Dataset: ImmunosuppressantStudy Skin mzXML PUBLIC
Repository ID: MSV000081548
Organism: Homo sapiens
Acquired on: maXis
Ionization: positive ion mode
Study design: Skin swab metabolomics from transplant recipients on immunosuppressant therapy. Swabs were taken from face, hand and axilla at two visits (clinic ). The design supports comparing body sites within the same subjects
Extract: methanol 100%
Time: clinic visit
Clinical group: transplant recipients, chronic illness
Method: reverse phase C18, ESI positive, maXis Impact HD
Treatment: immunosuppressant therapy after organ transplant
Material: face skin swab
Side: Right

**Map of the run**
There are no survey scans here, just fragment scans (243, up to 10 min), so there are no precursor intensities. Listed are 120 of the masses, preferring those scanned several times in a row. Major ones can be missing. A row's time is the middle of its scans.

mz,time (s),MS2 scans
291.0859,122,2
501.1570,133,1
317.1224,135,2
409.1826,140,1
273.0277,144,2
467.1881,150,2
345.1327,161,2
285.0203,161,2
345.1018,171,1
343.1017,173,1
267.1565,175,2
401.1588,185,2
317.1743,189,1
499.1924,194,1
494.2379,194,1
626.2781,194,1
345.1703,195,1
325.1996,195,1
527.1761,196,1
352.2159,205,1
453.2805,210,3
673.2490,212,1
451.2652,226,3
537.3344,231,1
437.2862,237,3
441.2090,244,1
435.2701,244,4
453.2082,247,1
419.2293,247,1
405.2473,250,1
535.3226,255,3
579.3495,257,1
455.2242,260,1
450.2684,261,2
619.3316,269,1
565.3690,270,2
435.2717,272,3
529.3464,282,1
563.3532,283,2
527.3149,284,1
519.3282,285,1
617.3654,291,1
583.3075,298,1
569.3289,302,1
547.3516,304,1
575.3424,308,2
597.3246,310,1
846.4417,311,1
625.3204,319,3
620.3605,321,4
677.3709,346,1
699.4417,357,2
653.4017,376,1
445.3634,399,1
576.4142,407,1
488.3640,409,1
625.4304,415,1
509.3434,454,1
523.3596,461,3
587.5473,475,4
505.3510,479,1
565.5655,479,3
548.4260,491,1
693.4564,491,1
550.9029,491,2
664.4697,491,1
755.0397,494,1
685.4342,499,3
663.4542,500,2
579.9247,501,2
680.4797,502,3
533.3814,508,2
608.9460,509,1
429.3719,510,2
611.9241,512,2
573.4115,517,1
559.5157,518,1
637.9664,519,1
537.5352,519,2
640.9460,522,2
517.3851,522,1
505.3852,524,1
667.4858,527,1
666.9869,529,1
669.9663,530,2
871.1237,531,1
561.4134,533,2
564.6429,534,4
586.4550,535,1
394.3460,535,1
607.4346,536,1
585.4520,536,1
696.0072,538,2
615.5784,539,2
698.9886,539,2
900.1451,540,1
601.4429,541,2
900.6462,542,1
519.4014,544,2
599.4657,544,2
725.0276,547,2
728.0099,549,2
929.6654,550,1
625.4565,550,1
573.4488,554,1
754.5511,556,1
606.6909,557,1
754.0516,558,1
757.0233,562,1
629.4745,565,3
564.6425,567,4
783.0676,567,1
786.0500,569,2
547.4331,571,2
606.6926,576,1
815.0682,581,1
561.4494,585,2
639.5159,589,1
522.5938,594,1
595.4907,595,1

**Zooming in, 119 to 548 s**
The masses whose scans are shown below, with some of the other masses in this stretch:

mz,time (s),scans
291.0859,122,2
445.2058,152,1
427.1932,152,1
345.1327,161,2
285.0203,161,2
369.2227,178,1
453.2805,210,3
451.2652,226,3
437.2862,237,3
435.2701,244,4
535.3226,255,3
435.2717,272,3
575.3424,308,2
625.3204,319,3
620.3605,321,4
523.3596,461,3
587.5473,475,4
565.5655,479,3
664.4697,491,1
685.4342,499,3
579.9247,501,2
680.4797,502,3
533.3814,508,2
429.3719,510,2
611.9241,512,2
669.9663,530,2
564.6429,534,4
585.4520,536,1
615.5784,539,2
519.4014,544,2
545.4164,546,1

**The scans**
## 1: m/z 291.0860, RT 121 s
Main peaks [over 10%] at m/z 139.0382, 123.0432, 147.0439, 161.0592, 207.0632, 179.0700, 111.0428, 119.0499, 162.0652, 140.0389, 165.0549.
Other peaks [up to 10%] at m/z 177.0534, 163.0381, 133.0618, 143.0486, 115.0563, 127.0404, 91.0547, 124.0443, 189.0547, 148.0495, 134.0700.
Putatively epicatechin (C15H14O6, [M+H]+): Oc1cc(O)c2c(c1)OC(c1ccc(O)c(O)c1)C(O)C2 The isomer 3`,4,4`,5,7-Pentahydroxyflavan (Oc1cc(O)c2c(c1)OC(c1ccc(O)c(O)c1)CC2O) fits about as well. (Phenylpropanoids and polyketides > Flavonoids).
Peak assignments: m/z 119.0499 C8H7O+; m/z 123.0432 C7H7O2+; m/z 139.0382 C7H7O3+; m/z 143.0486 C10H7O+; m/z 147.0439 C9H7O2+; m/z 161.0592 C10H9O2+; m/z 163.0381 C9H7O3+; m/z 165.0549 C9H9O3+; m/z 179.0700 C10H11O3+; m/z 189.0547 C11H9O3+

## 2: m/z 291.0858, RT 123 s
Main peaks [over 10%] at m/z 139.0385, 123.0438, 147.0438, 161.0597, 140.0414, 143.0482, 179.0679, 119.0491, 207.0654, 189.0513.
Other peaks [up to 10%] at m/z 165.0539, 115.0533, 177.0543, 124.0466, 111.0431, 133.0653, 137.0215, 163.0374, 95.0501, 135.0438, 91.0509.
C15H14O6, seen as [M+H]+. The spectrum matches epicatechin, Oc1cc(O)c2c(c1)OC(c1ccc(O)c(O)c1)C(O)C2 (MSI level 2). Ambiguous: 3`,4,4`,5,7-Pentahydroxyflavan (Oc1cc(O)c2c(c1)OC(c1ccc(O)c(O)c1)CC2O) fits too. Compound class: Phenylpropanoids and polyketides / Flavonoids.
Peak assignments: m/z 111.0431 C6H7O2+; m/z 115.0533 C9H7+; m/z 119.0491 C8H7O+; m/z 123.0438 C7H7O2+; m/z 133.0653 C9H9O+; m/z 135.0438 C8H7O2+; m/z 139.0385 C7H7O3+; m/z 143.0482 C10H7O+; m/z 147.0438 C9H7O2+; m/z 161.0597 C10H9O2+; m/z 165.0539 C9H9O3+; m/z 177.0543 C10H9O3+; m/z 207.0654 C11H11O4+

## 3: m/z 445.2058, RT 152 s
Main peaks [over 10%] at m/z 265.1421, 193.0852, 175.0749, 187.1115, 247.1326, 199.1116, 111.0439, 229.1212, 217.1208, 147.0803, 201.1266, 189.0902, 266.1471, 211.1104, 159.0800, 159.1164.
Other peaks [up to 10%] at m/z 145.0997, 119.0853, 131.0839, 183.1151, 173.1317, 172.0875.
C21H32O10, [M+H]+, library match (level 2). SMILES CC(C=CC1(O)C2(C)COC1(C)CC(OC1OC(CO)C(O)C(O)C1O)C2)=CC(=O)O A positional isomer or stereoisomer could give the same spectrum. Belongs to Lipids and lipid-like molecules / Prenol lipids.
Peak assignments: m/z 111.0439 C6H7O2+; m/z 119.0853 C9H11+; m/z 147.0803 C10H11O+; m/z 159.0800 C11H11O+; m/z 159.1164 C12H15+; m/z 173.1317 C13H17+; m/z 175.0749 C11H11O2+; m/z 187.1115 C13H15O+; m/z 189.0902 C12H13O2+; m/z 193.0852 C11H13O3+; m/z 199.1116 C14H15O+; m/z 201.1266 C14H17O+; m/z 229.1212 C15H17O2+; m/z 247.1326 C15H19O3+; m/z 265.1421 C15H21O4+

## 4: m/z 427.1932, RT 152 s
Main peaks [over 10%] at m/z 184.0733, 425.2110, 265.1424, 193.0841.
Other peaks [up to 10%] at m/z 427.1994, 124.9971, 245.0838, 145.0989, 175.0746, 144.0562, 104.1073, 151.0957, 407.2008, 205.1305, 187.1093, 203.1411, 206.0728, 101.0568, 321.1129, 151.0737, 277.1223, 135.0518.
Precursor loses C6H10O5 to 265.1424. By mass alone: 104.1073 C5H14NO+.

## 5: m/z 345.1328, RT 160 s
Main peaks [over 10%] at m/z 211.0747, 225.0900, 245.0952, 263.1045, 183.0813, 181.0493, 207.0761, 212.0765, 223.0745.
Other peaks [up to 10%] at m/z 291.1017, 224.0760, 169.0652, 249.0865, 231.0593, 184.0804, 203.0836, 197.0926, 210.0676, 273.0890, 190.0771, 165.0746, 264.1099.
Ion C19H21O6+, likely [M+H]+ of C19H20O6; structure open. Estimated probability 0.94.
Candidates for C19H20O6 [M+H]+, with the chance of each: carpinontriol B, O=C1CCc2ccc(O)c(c2)-c2cc(ccc2O)CC(O)C(O)C1O, p=0.14; Carpinontriol A, O=C1CC(O)C(O)Cc2ccc(O)c(c2)-c2cc(ccc2O)CC1O, p=0.11; O=C1CC(O)Cc2ccc(O)c(c2)-c2cc(ccc2O)CC(O)C1O, p=0.05; not listed, p=0.70
Peak assignments: m/z 169.0652 C12H9O+; m/z 181.0493 C9H9O4+; m/z 183.0813 C13H11O+; m/z 211.0747 C14H11O2+; m/z 223.0745 C15H11O2+; m/z 225.0900 C15H13O2+; m/z 245.0952 C18H13O+; m/z 291.1017 C19H15O3+

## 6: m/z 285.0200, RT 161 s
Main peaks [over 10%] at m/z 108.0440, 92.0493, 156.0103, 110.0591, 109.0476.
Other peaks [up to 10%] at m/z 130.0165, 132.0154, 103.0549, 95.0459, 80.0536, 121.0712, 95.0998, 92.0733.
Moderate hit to Sulfachloropyridazine, Nc1ccc(S(=O)(=O)Nc2ccc(Cl)nn2)cc1; C10H9ClN4O2S as [M+H]+. The formula is firmer than the structure. (Benzene and substituted derivatives).
Peak assignments: m/z 92.0493 C6H6N+; m/z 108.0440 C6H6NO+; m/z 130.0165 C4H5ClN3+; m/z 156.0103 C4H4N4OS+•

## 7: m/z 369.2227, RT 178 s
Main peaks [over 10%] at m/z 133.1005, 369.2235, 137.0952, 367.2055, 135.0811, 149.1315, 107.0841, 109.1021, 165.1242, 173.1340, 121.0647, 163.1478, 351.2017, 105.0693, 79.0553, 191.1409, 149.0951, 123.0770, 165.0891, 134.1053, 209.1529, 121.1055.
By mass alone: 163.1478 C12H19+, 135.0811 C9H11O+, 133.1005 C10H13+, 109.1021 C8H13+, 105.0693 C8H9+, 79.0553 C6H7+.

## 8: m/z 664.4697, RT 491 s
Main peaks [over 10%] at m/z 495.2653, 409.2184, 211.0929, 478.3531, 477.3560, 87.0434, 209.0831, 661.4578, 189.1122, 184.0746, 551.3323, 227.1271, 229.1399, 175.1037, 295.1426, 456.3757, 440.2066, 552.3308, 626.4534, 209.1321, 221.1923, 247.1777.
By mass alone: 87.0434 C4H7O2+.

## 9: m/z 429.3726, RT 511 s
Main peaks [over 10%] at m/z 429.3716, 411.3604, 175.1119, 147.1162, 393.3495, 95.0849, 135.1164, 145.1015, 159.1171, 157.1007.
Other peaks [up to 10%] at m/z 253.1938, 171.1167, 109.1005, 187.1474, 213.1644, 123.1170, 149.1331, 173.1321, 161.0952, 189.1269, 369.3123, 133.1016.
Ion C29H49O2+, likely [M+H]+ of C29H48O2; structure open. Estimated probability 0.83. Class: Steroids and steroid derivatives.
Candidates for C29H48O2 [M+H]+, with the chance of each: CCC(CCC(C)C1CCC2C3C(=O)C=C4CC(O)CCC4(C)C3CCC12C)C(C)C, p=0.14; CCC(CCC(C)C1CCC2C3C(C=O)=C4CC(O)CCC4(C)C3CCC12C)C(C)C, p=0.06; not listed, p=0.80
Peak assignments: m/z 95.0849 C7H11+; m/z 109.1005 C8H13+; m/z 123.1170 C9H15+; m/z 133.1016 C10H13+; m/z 135.1164 C10H15+; m/z 145.1015 C11H13+; m/z 147.1162 C11H15+; m/z 149.1331 C11H17+; m/z 157.1007 C12H13+; m/z 159.1171 C12H15+; m/z 161.0952 C11H13O+; m/z 171.1167 C13H15+; m/z 173.1321 C13H17+; m/z 175.1119 C12H15O+; m/z 187.1474 C14H19+; m/z 189.1269 C13H17O+; m/z 213.1644 C16H21+; m/z 393.3495 C29H45+; m/z 411.3604 C29H47O+; m/z 429.3716 precursor

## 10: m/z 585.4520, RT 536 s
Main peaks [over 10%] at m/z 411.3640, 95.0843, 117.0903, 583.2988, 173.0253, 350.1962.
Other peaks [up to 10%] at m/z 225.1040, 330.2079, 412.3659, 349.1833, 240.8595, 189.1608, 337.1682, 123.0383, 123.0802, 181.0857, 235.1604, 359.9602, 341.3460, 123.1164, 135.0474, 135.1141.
Ion formula probably C37H61O5+. Estimated probability 0.76.
Peak assignments: m/z 117.0903 C6H13O2+; m/z 123.0802 C8H11O+; m/z 123.1164 C9H15+; m/z 181.0857 C10H13O3+; m/z 411.3640 C29H47O+

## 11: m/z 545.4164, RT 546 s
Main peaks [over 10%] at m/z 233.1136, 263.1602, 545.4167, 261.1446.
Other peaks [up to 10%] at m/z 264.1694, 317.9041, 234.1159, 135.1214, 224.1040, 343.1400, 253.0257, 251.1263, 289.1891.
Ion formula probably C34H57O5+. This scan alone may not settle the call. Much of the strong signal is not assigned to this ion.

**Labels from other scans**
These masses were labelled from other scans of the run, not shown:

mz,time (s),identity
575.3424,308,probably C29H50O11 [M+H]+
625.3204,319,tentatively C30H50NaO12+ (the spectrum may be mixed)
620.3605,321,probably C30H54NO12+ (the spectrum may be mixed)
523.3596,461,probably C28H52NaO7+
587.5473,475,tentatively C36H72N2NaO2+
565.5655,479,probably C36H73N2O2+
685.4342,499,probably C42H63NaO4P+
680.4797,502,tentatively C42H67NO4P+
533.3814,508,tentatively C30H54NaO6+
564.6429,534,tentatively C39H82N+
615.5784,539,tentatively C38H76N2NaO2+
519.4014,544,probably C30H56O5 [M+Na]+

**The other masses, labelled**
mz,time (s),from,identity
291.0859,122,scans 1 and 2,"putatively epicatechin or an isomer, C15H14O6 [M+H]+"
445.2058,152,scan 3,"putatively CC(C=CC1(O)C2(C)COC1(C)CC(OC1OC(CO)C(O)C(O)C1O)C2)=CC(=O)O or an isomer, C21H32O10 [M+H]+"
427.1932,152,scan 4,unassigned
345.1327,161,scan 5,probably C19H20O6 [M+H]+
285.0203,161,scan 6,"tentatively Sulfachloropyridazine or an isomer, C10H9ClN4O2S [M+H]+, often an added standard"
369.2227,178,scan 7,unassigned
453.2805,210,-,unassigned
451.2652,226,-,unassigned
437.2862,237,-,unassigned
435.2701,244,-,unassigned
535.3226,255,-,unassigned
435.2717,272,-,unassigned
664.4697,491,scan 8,unassigned
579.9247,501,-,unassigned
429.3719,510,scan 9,probably C29H48O2 [M+H]+
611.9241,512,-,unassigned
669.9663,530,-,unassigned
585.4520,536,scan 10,tentatively C37H61O5+
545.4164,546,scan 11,tentatively C34H57O5+ (the spectrum may be mixed)